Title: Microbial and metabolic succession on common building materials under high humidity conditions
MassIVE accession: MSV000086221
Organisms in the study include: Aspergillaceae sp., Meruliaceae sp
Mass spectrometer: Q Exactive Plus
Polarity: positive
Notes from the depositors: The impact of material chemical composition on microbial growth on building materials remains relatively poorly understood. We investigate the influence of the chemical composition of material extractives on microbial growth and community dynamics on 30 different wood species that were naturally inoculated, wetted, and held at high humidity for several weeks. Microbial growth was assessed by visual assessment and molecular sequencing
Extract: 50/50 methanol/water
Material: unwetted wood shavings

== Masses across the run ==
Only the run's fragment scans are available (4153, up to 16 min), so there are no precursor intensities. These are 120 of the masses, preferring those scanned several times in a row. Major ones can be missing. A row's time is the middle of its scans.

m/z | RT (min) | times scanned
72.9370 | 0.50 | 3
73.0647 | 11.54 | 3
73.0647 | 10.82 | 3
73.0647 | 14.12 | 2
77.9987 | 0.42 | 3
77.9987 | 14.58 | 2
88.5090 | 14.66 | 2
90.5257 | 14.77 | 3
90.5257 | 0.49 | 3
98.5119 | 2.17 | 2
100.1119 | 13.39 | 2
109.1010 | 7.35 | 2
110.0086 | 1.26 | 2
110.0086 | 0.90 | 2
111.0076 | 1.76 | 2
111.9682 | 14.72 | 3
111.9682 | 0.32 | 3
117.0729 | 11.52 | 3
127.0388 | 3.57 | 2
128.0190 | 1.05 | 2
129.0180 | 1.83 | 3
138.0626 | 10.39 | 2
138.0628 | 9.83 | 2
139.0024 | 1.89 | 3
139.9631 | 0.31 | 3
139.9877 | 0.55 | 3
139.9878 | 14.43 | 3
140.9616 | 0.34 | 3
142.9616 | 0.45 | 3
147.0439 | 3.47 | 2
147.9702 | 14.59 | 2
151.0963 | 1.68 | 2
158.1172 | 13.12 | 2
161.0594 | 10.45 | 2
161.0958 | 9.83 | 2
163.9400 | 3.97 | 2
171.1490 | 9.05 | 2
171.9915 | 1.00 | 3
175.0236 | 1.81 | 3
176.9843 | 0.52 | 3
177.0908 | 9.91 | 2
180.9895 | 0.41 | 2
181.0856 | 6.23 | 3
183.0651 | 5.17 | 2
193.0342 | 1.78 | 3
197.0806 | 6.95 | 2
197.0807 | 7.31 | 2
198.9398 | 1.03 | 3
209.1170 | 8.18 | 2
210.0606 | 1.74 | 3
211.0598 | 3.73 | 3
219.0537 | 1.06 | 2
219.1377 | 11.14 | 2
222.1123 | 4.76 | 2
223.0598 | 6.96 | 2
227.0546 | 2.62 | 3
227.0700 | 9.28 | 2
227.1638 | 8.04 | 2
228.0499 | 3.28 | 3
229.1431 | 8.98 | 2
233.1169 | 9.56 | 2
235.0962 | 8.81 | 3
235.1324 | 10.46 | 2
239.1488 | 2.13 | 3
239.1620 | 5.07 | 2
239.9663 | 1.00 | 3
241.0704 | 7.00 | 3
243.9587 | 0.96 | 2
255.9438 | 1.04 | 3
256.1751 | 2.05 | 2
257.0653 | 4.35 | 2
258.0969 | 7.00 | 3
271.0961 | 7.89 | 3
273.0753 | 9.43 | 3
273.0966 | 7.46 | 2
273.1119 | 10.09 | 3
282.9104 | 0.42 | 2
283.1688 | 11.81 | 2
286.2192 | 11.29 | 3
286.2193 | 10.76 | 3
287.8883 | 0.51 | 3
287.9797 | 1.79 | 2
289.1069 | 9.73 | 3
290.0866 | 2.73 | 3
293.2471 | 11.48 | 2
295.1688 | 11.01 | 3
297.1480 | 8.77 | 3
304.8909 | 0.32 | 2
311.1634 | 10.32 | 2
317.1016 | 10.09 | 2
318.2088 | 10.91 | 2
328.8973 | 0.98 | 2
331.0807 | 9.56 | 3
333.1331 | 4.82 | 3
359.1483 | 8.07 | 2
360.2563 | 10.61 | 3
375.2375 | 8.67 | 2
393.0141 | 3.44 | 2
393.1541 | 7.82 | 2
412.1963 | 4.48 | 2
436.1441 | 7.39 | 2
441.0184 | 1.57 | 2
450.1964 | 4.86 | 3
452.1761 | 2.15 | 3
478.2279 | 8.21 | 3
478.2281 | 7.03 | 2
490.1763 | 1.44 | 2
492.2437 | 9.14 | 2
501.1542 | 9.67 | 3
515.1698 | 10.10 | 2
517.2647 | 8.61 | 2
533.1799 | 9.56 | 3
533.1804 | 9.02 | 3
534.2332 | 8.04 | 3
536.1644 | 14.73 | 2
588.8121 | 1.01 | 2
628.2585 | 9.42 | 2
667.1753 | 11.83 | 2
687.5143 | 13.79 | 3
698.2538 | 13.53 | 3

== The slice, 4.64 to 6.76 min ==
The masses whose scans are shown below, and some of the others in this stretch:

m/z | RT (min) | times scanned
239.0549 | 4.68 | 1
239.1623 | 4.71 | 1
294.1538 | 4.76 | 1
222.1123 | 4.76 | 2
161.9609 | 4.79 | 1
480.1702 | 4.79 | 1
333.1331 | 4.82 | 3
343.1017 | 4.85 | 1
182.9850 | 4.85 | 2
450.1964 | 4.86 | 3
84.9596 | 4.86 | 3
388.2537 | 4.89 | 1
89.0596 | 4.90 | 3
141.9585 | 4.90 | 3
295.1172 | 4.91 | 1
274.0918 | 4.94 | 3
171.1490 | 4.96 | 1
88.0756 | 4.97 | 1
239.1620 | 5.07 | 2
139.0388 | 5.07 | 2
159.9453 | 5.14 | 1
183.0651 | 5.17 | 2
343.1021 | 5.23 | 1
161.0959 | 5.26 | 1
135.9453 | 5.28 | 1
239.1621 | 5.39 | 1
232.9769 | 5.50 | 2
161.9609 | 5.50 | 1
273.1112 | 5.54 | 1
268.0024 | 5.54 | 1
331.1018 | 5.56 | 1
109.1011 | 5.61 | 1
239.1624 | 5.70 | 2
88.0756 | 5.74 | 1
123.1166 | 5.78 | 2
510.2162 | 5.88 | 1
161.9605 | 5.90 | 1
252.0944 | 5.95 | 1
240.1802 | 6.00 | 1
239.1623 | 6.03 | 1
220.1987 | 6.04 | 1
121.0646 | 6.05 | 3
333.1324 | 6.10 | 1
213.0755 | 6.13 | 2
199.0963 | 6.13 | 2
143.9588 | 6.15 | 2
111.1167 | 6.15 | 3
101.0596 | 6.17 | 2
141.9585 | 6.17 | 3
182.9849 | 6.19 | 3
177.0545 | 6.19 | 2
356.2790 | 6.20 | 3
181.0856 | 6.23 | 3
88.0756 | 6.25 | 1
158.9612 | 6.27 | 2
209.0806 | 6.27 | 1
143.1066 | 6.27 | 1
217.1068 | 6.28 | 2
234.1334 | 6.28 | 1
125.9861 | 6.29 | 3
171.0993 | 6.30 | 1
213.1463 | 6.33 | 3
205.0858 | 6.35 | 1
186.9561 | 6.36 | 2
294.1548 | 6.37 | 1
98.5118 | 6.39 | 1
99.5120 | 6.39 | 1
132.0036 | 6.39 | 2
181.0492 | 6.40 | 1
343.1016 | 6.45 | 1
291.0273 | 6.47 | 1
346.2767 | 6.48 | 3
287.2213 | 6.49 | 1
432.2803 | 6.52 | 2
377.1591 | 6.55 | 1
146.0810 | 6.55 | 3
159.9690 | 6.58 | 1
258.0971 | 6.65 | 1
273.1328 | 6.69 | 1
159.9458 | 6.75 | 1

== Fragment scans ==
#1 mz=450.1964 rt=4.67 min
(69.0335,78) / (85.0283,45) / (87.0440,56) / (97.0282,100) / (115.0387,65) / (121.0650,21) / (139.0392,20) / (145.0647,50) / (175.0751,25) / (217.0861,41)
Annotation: [M+NH4]+ of C19H28O11; probably osmanthuside H, OCC1(O)COC(OCC2OC(OCCc3ccc(O)cc3)C(O)C(O)C2O)C1O or a near isomer. (p = 0.88). Likely class: Phenols.
Annotated peaks: 69.0335 C4H5O+ | 85.0283 C4H5O2+ | 87.0440 C4H7O2+ | 97.0282 C5H5O2+ | 115.0387 C5H7O3+ | 121.0650 C8H9O+ | 139.0392 C7H7O3+ | 145.0647 C10H9O+ | 175.0751 C11H11O2+ | 217.0861 C13H13O3+

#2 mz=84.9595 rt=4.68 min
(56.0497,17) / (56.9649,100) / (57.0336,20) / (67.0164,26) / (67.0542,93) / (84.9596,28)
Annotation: Neutral losses: CO to 56.9649. No confident formula. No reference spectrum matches.

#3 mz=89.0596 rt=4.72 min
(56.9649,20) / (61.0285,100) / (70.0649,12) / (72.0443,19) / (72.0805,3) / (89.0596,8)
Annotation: Neutral losses: C2H4 to 61.0285. Small ions: 61.0285 C2H5O2+. No confident formula. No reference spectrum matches.

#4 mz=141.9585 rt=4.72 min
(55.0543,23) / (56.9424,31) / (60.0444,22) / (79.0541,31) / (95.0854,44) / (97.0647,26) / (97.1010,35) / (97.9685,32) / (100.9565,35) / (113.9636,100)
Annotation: Reads as iron adduct ion (FeC3H4NO2+). (p = 0.97)

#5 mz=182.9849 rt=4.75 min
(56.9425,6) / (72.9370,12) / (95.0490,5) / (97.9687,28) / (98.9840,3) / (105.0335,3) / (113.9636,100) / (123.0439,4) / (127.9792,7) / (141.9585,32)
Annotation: Likely inorganic or metal-containing ion. (p = 0.80)

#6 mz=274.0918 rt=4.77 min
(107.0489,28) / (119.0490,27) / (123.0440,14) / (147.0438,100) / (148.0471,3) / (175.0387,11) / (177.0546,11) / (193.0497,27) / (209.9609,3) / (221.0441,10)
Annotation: [M+NH4]+ of C11H12O7; a weak lead is Piscidic Acid, O=C(O)C(O)C(O)(Cc1ccc(O)cc1)C(=O)O or something close to it. (p = 0.64).
Annotated peaks: 107.0489 C7H7O+ (loss of C4H9NO6) | 119.0490 C8H7O+ (loss of C3H9NO6) | 123.0440 C7H7O2+ (loss of C4H9NO5) | 147.0438 C9H7O2+ | 175.0387 C10H7O3+ | 177.0546 C10H9O3+ | 193.0497 C10H9O4+ | 221.0441 C11H9O5+ (loss of 2 H2O + NH3)
Chance of each structure for C11H12O7 [M+NH4]+: Piscidic Acid, O=C(O)C(O)C(O)(Cc1ccc(O)cc1)C(=O)O 50% | O=C(O)Cc1ccc(O)c(C(O)C(O)C(=O)O)c1 5% | not listed 45%

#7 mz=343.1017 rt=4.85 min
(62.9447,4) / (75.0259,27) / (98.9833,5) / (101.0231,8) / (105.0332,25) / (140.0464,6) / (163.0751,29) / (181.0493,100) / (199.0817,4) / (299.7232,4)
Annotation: Ion formula probably C15H19O9+. (p = 0.72).
Annotated peaks: 101.0231 C4H5O3+ | 105.0332 C7H5O+ | 163.0751 C10H11O2+ (loss of C5H8O7) | 181.0493 C9H9O4+ (loss of C6H10O5)
Chance of each structure for C15H20O10 [M+H-H2O]+: COc1cc(C(=O)OCC2OC(O)C(O)C(O)C2O)cc(OC)c1O 40% | not listed 60%

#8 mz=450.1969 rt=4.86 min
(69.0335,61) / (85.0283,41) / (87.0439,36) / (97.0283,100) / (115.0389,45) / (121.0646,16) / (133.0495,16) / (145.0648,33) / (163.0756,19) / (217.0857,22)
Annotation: [M+NH4]+ of C19H28O11; probably osmanthuside H, OCC1(O)COC(OCC2OC(OCCc3ccc(O)cc3)C(O)C(O)C2O)C1O or a near isomer. (p = 0.89). Likely class: Phenols.
Annotated peaks: 69.0335 C4H5O+ | 85.0283 C4H5O2+ | 87.0439 C4H7O2+ | 97.0283 C5H5O2+ | 115.0389 C5H7O3+ | 121.0646 C8H9O+ | 133.0495 C5H9O4+ | 145.0648 C10H9O+ | 163.0756 C10H11O2+ | 217.0857 C13H13O3+

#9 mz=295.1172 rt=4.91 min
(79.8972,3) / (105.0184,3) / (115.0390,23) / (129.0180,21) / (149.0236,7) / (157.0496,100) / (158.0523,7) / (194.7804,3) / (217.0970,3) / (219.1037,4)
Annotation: Composition C15H19O6+; not identified further. Another ion of the same compound would help confirm this. (p = 0.92).
Annotated peaks: 115.0390 C5H7O3+ (loss of C10H12O3) | 129.0180 C5H5O4+ (loss of C10H14O2) | 149.0236 C8H5O3+ (loss of C7H14O3) | 157.0496 C7H9O4+ (loss of C8H10O2)

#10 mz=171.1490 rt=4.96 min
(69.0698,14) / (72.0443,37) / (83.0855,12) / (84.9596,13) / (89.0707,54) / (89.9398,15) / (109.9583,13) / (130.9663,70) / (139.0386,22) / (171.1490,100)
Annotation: Composition C9H19N2O+; not identified further.

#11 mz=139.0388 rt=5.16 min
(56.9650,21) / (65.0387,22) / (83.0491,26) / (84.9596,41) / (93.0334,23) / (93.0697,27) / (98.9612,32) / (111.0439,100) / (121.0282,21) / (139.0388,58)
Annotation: Composition C7H7O3+; not identified further. (p = 1.00).
Annotated peaks: 65.0387 C5H5+ (loss of C2H2O3) | 83.0491 C5H7O+ (loss of C2O2) | 93.0334 C6H5O+ (loss of CH2O2) | 111.0439 C6H7O2+ (loss of CO) | 121.0282 C7H5O2+ (loss of H2O) | 139.0388 C7H7O3+ (precursor)

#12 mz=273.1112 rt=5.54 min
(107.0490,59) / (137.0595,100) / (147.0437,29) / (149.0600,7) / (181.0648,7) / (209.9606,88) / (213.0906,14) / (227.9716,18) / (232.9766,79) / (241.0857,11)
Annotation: Composition C16H17O4+; not identified further. (p = 1.00).
Annotated peaks: 107.0490 C7H7O+ (loss of C9H10O3) | 137.0595 C8H9O2+ (loss of C8H8O2) | 147.0437 C9H7O2+ (loss of C7H10O2) | 149.0600 C9H9O2+ (loss of C7H8O2) | 181.0648 C13H9O+ (loss of C3H8O3) | 213.0906 C14H13O2+ (loss of C2H4O2) | 241.0857 C15H13O3+ (loss of CH4O)

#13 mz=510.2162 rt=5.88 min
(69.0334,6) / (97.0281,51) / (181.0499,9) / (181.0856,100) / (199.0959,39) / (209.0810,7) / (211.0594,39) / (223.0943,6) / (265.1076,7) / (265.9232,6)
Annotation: C21H36NO13+; most likely C21H32O13 as [M+NH4]+. No structure assigned. (p = 0.87).
Annotated peaks: 69.0334 C4H5O+ | 97.0281 C5H5O2+ | 181.0499 C9H9O4+ | 181.0856 C10H13O3+ | 199.0959 C10H15O4+ | 209.0810 C11H13O4+ | 211.0594 C10H11O5+ | 265.1076 C14H17O5+

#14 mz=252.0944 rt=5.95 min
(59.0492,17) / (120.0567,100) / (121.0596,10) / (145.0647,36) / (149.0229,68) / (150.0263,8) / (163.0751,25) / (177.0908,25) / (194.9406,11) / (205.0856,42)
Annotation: Small ions: 59.0492 C3H7O+. No confident formula. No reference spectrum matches.

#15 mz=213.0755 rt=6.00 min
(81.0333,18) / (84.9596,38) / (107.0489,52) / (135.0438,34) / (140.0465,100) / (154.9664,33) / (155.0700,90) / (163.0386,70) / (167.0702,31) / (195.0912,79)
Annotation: C10H13O5+; most likely C10H12O5 as [M+H]+. No structure assigned. (p = 0.98).
Annotated peaks: 81.0333 C5H5O+ (loss of C5H8O4) | 107.0489 C7H7O+ (loss of C3H6O4) | 135.0438 C8H7O2+ (loss of C2H6O3) | 140.0465 C7H8O3+• | 155.0700 C8H11O3+ (loss of C2H2O2) | 163.0386 C9H7O3+ | 167.0702 C9H11O3+ (loss of CH2O2)
Chance of each structure for C10H12O5 [M+H]+: Danielone, COc1cc(C(=O)CO)cc(OC)c1O 34% | not listed 66%

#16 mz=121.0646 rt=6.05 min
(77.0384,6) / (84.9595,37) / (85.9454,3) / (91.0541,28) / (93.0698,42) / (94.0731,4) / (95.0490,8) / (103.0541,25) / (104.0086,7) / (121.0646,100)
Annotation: Composition C8H9O+; not identified further. (p = 1.00).
Annotated peaks: 77.0384 C6H5+ (loss of C2H4O) | 91.0541 C7H7+ (loss of CH2O) | 93.0698 C7H9+ (loss of CO) | 95.0490 C6H7O+ (loss of C2H2) | 103.0541 C8H7+ (loss of H2O) | 121.0646 C8H9O+ (precursor)

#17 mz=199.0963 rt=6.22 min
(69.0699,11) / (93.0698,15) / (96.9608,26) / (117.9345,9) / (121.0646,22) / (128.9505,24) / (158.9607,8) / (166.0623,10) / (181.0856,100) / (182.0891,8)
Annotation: C10H15O4+; most likely C10H14O4 as [M+H]+. No structure assigned. (p = 0.99). Likely class: Phenols.
Annotated peaks: 69.0699 C5H9+ (loss of C5H6O4) | 93.0698 C7H9+ (loss of C3H6O4) | 121.0646 C8H9O+ (loss of C2H6O3) | 166.0623 C9H10O3+• | 181.0856 C10H13O3+ (loss of H2O)

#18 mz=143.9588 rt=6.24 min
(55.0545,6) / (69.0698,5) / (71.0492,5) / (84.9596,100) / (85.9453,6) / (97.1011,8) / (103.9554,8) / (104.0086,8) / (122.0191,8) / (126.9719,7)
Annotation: No confident formula. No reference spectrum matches.

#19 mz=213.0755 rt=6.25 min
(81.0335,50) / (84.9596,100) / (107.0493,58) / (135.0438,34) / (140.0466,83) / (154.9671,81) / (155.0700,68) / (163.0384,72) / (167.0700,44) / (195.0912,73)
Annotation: C10H13O5+; most likely C10H12O5 as [M+H]+. No structure assigned. (p = 0.97).
Annotated peaks: 81.0335 C5H5O+ (loss of C5H8O4) | 107.0493 C7H7O+ (loss of C3H6O4) | 135.0438 C8H7O2+ (loss of C2H6O3) | 140.0466 C7H8O3+• | 155.0700 C8H11O3+ (loss of C2H2O2) | 163.0384 C9H7O3+ | 167.0700 C9H11O3+ (loss of CH2O2)
Chance of each structure for C10H12O5 [M+H]+: Danielone, COc1cc(C(=O)CO)cc(OC)c1O 10% | not listed 90%

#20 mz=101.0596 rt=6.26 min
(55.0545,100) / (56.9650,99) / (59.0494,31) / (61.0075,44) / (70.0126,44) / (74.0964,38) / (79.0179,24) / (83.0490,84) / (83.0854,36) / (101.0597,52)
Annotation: C5H9O2+; most likely C5H8O2 as [M+H]+. No structure assigned.

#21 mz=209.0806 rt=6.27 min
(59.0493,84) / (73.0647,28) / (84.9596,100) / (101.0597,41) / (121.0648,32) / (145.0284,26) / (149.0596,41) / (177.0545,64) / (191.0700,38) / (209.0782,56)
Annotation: Neutral losses: H2O to 191.0700, CH4O to 177.0545, C2H4O2 to 149.0596. Small ions: 121.0648 C8H9O+, 101.0597 C5H9O2+, 73.0647 C4H9O+, 59.0493 C3H7O+. No confident formula. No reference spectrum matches.

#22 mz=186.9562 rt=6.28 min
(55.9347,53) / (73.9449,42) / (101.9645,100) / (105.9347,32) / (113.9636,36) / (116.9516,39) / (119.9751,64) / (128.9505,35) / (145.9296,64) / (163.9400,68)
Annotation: Likely inorganic or metal-containing ion. (p = 0.80)

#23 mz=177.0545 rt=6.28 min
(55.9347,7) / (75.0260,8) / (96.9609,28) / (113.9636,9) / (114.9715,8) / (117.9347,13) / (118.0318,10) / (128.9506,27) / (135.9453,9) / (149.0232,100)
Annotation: [M+H-H2O]+ of C10H10O4; probably Monoethyl phthalate, CCOC(=O)c1ccccc1C(=O)O or a near isomer. (p = 0.78).
Annotated peaks: 149.0232 C8H5O3+ (loss of C2H4)
Chance of each structure for C10H10O4 [M+H-H2O]+: Monoethyl phthalate, CCOC(=O)c1ccccc1C(=O)O 26% | not listed 74%

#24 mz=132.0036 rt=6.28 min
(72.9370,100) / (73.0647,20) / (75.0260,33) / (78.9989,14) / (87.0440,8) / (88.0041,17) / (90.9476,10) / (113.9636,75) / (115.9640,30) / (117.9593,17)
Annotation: No confident formula. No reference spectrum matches.

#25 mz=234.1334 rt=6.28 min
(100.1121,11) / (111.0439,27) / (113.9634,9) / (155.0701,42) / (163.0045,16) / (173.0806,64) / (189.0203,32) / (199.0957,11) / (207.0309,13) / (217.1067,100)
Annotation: Tentatively Lactone G (AA-DEG), O=C1CCCCC(=O)OCCOCCO1 (C10H16O5, [M+NH4]+). (p = 0.53).
Annotated peaks: 111.0439 C6H7O2+ | 155.0701 C8H11O3+ | 173.0806 C8H13O4+ (loss of C2H7NO) | 199.0957 C10H15O4+ (loss of H2O + NH3) | 217.1067 C10H17O5+ (loss of NH3)
Chance of each structure for C10H16O5 [M+NH4]+: Lactone G (AA-DEG), O=C1CCCCC(=O)OCCOCCO1 53% | not listed 47%

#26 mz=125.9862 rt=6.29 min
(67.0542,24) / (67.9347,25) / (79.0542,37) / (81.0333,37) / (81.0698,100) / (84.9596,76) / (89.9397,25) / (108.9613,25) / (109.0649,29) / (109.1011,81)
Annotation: No confident formula. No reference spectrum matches.

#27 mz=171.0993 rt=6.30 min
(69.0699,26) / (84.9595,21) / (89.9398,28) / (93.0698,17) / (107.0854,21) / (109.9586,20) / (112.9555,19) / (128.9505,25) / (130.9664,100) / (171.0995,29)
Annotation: Composition C7H16NaO3+; not identified further. Another ion of the same compound would help confirm this. Some main peaks are unassigned, so the spectrum may be mixed.

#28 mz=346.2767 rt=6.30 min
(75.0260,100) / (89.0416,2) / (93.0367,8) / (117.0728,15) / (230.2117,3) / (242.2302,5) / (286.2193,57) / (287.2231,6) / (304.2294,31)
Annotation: Neutral losses: C3H6 to 304.2294. Tentative formulas, best first: C19H40NO2S+ 0.74. If right, neutral C19H39NO2S, [M+H]+. Under C19H40NO2S+: peaks explained: 304.2294 C16H34NO2S+, 286.2193 C16H32NOS+, 117.0728 C6H13S+, 93.0367 C3H9OS+, 75.0260 C3H7S+. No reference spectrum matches.

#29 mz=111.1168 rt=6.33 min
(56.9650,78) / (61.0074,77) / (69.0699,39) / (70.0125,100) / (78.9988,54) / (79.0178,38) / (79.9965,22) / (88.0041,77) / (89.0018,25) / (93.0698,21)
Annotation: Ion formula probably C8H15+. Possibly formed in the source. Some main peaks are unassigned, so the spectrum may be mixed.

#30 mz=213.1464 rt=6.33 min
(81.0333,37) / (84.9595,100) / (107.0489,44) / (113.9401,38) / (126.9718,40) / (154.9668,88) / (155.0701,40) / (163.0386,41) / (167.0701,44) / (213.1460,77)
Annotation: Ion formula probably C10H22NaO3+. Another ion of the same compound would help confirm this. Some main peaks are unassigned, so the spectrum may be mixed.

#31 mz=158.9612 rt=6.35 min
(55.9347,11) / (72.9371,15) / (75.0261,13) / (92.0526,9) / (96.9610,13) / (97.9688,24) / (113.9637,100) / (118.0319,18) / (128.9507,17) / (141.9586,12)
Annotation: Likely inorganic or metal-containing ion. (p = 0.80)

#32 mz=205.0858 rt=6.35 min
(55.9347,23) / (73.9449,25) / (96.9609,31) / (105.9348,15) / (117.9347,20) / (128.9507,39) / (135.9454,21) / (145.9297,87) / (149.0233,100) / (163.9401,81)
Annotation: Tentatively Monobutyl phthalate, CCCCOC(=O)c1ccccc1C(=O)O (C12H14O4, [M+H-H2O]+). Some main peaks are unassigned, so the spectrum may be mixed.

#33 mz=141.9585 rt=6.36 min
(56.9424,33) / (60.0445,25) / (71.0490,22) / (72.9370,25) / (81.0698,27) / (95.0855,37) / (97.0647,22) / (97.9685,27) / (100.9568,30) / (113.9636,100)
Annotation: Reads as iron adduct ion (FeC3H4NO2+). (p = 0.97)

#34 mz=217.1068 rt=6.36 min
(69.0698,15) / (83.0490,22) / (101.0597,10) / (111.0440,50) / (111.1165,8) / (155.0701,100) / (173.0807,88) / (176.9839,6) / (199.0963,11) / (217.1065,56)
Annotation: Tentatively Lactone G (AA-DEG), O=C1CCCCC(=O)OCCOCCO1 (C10H16O5, [M+H]+). (p = 0.61).
Annotated peaks: 69.0698 C5H9+ (loss of C5H8O5) | 83.0490 C5H7O+ (loss of C5H10O4) | 101.0597 C5H9O2+ (loss of C5H8O3) | 111.0440 C6H7O2+ (loss of C4H10O3) | 111.1165 C8H15+ (loss of C2H2O5) | 155.0701 C8H11O3+ (loss of C2H6O2) | 173.0807 C8H13O4+ (loss of C2H4O) | 199.0963 C10H15O4+ (loss of H2O) | 217.1065 C10H17O5+ (precursor)
Chance of each structure for C10H16O5 [M+H]+: Lactone G (AA-DEG), O=C1CCCCC(=O)OCCOCCO1 61% | not listed 39%

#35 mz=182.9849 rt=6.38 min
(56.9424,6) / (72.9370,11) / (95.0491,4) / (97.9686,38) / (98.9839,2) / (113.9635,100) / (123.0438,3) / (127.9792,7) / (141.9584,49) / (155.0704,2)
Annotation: Likely inorganic or metal-containing ion. (p = 0.80)

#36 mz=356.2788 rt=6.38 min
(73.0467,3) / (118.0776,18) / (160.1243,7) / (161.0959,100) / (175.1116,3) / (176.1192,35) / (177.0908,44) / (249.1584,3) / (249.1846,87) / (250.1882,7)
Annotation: Tentatively 1,4-bis(2-tert-butylperoxypropan-2-yl)benzene, CC(C)(C)OOC(C)(C)c1ccc(C(C)(C)OOC(C)(C)C)cc1 (C20H34O4, [M+NH4]+). (p = 0.57).
Annotated peaks: 118.0776 C9H10+• | 161.0959 C11H13O+ | 176.1192 C12H16O+• | 177.0908 C11H13O2+
Chance of each structure for C20H34O4 [M+NH4]+: 1,4-bis(2-tert-butylperoxypropan-2-yl)benzene, CC(C)(C)OOC(C)(C)c1ccc(C(C)(C)OOC(C)(C)C)cc1 57% | not listed 43%

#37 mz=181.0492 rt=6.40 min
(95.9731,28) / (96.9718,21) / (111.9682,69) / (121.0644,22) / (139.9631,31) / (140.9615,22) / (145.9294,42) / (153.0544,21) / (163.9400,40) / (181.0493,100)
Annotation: Composition C9H9O4+; not identified further. A better scan would help confirm this.

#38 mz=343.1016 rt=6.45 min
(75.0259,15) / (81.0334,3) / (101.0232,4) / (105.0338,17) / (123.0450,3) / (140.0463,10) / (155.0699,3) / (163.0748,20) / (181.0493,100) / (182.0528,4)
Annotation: Ion formula probably C15H19O9+. (p = 0.72).
Annotated peaks: 105.0338 C7H5O+ | 163.0748 C10H11O2+ (loss of C5H8O7) | 181.0493 C9H9O4+ (loss of C6H10O5)

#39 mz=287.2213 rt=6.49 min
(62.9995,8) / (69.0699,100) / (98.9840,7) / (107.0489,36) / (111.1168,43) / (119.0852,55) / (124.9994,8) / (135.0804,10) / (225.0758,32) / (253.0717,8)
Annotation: Likely 2,2,4-Trimethyl-1,3-pentadienol diisobutyrate, CC(C)C(=O)OCC(C)(C)C(OC(=O)C(C)C)C(C)C (C16H30O4, [M+H]+). (p = 0.78).
Annotated peaks: 69.0699 C5H9+ | 107.0489 C7H7O+ | 111.1168 C8H15+ (loss of C8H16O4) | 119.0852 C9H11+ | 135.0804 C9H11O+
Chance of each structure for C16H30O4 [M+H]+: 2,2,4-Trimethyl-1,3-pentadienol diisobutyrate, CC(C)C(=O)OCC(C)(C)C(OC(=O)C(C)C)C(C)C 78% | not listed 22%

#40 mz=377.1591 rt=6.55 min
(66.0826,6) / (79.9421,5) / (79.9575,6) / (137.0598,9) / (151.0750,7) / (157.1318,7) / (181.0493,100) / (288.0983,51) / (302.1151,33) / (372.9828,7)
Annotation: Composition C20H25O7+; not identified further. (p = 0.99).
Annotated peaks: 137.0598 C8H9O2+ | 151.0750 C9H11O2+ | 181.0493 C9H9O4+ (loss of C11H16O3) | 288.0983 C16H16O5+• | 302.1151 C17H18O5+•

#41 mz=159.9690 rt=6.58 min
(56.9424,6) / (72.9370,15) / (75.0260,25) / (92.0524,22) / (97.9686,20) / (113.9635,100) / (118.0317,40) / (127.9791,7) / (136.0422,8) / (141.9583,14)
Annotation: Likely inorganic or metal-containing ion. (p = 0.80)

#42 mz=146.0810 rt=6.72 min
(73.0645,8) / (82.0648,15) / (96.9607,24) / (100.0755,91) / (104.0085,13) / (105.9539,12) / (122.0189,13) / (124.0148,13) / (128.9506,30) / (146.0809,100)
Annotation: C6H12NO3+; most likely C6H11NO3 as [M+H]+. No structure assigned. (p = 0.95). Likely class: Carboxylic acids and derivatives.
Annotated peaks: 73.0645 C4H9O+ (loss of C2H3NO2) | 82.0648 C5H8N+ (loss of CH2O2 + H2O) | 100.0755 C5H10NO+ (loss of CH2O2) | 146.0809 C6H12NO3+ (precursor)

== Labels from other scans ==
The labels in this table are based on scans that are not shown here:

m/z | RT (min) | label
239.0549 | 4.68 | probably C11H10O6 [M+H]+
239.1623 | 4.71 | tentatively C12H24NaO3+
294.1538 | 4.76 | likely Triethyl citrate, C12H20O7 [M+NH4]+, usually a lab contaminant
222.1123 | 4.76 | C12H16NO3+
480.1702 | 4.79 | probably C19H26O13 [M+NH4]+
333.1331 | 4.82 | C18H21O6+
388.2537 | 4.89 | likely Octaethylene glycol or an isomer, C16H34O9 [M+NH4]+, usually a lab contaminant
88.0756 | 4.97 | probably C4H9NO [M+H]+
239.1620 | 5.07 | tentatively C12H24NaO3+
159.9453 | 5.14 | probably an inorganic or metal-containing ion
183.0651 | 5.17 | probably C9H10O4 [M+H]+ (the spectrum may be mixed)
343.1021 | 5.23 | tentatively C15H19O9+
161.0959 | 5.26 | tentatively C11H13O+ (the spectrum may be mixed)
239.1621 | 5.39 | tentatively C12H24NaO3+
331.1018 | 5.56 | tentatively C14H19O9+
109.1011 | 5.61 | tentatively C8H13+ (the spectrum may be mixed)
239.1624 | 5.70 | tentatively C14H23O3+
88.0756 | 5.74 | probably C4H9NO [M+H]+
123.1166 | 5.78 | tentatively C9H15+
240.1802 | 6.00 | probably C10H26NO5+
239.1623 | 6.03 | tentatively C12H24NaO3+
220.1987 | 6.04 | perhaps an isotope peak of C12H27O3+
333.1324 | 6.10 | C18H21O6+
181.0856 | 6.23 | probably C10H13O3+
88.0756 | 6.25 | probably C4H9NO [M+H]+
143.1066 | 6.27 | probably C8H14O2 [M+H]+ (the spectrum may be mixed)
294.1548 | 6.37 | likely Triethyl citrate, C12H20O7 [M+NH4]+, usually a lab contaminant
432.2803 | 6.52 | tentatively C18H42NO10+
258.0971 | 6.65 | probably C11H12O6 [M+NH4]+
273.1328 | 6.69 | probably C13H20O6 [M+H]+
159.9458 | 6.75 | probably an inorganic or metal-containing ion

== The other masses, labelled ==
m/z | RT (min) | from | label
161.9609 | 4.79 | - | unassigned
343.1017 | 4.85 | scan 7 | tentatively C15H19O9+
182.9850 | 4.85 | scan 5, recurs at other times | probably an inorganic or metal-containing ion (perhaps background, or a peak's tail)
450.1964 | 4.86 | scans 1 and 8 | likely osmanthuside H or an isomer, C19H28O11 [M+NH4]+
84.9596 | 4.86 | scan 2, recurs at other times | unassigned (perhaps background, or a peak's tail)
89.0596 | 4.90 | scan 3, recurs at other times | unassigned (perhaps background, or a peak's tail)
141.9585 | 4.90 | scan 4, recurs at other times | probably an iron adduct ion (perhaps background, or a peak's tail)
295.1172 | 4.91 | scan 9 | probably C15H19O6+
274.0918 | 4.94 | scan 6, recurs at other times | tentatively Piscidic Acid or an isomer, C11H12O7 [M+NH4]+ (perhaps background, or a peak's tail)
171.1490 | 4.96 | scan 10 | probably C9H19N2O+
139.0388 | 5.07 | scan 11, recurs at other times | C7H7O3+ (perhaps background, or a peak's tail)
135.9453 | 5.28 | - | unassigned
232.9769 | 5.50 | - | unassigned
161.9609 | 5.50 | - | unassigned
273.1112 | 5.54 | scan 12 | C16H17O4+
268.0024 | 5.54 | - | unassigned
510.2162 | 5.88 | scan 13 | probably C21H32O13 [M+NH4]+
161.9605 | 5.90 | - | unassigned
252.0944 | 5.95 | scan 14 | unassigned
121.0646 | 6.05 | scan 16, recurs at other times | C8H9O+ (perhaps background, or a peak's tail)
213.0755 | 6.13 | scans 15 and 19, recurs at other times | probably C10H12O5 [M+H]+ (perhaps background, or a peak's tail)
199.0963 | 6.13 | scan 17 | probably C10H14O4 [M+H]+
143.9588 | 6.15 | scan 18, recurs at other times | unassigned (perhaps background, or a peak's tail)
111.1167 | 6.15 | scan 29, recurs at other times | tentatively C8H15+ (the spectrum may be mixed) (perhaps background, or a peak's tail)
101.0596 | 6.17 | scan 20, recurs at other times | probably C5H8O2 [M+H]+ (perhaps background, or a peak's tail)
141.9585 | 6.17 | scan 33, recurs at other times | probably an iron adduct ion (perhaps background, or a peak's tail)
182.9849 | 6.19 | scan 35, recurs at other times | probably an inorganic or metal-containing ion (perhaps background, or a peak's tail)
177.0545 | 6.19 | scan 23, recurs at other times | likely Monoethyl phthalate or an isomer, C10H10O4 [M+H-H2O]+, usually a lab contaminant (perhaps background, or a peak's tail)
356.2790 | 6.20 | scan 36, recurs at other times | tentatively 1,4-bis(2-tert-butylperoxypropan-2-yl)benzene, C20H34O4 [M+NH4]+, usually a lab contaminant (perhaps background, or a peak's tail)
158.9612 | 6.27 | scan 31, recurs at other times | probably an inorganic or metal-containing ion (perhaps background, or a peak's tail)
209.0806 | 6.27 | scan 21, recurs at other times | unassigned (perhaps background, or a peak's tail)
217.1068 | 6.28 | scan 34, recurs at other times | tentatively Lactone G (AA-DEG), C10H16O5 [M+H]+, usually a lab contaminant (perhaps background, or a peak's tail)
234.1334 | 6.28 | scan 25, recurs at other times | tentatively Lactone G (AA-DEG), C10H16O5 [M+NH4]+, usually a lab contaminant (perhaps background, or a peak's tail)
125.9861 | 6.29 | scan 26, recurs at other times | unassigned (perhaps background, or a peak's tail)
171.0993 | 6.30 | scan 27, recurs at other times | probably C7H16NaO3+ (the spectrum may be mixed) (perhaps background, or a peak's tail)
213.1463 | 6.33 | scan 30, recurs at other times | tentatively C10H22NaO3+ (the spectrum may be mixed) (perhaps background, or a peak's tail)
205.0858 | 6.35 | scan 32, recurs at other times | tentatively Monobutyl phthalate, C12H14O4 [M+H-H2O]+ (the spectrum may be mixed), usually a lab contaminant (perhaps background, or a peak's tail)
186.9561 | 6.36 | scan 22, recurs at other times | probably an inorganic or metal-containing ion (perhaps background, or a peak's tail)
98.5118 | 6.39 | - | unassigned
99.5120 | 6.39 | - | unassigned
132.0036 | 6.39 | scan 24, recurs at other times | unassigned (perhaps background, or a peak's tail)
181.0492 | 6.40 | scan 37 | probably C9H9O4+
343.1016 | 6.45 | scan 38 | tentatively C15H19O9+
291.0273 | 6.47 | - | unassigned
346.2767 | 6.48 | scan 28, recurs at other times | unassigned (perhaps background, or a peak's tail)
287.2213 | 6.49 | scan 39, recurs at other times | likely 2,2,4-Trimethyl-1,3-pentadienol diisobutyrate, C16H30O4 [M+H]+, usually a lab contaminant (perhaps background, or a peak's tail)
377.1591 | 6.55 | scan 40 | C20H25O7+
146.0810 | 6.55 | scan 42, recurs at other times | probably C6H11NO3 [M+H]+ (perhaps background, or a peak's tail)
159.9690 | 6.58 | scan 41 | probably an inorganic or metal-containing ion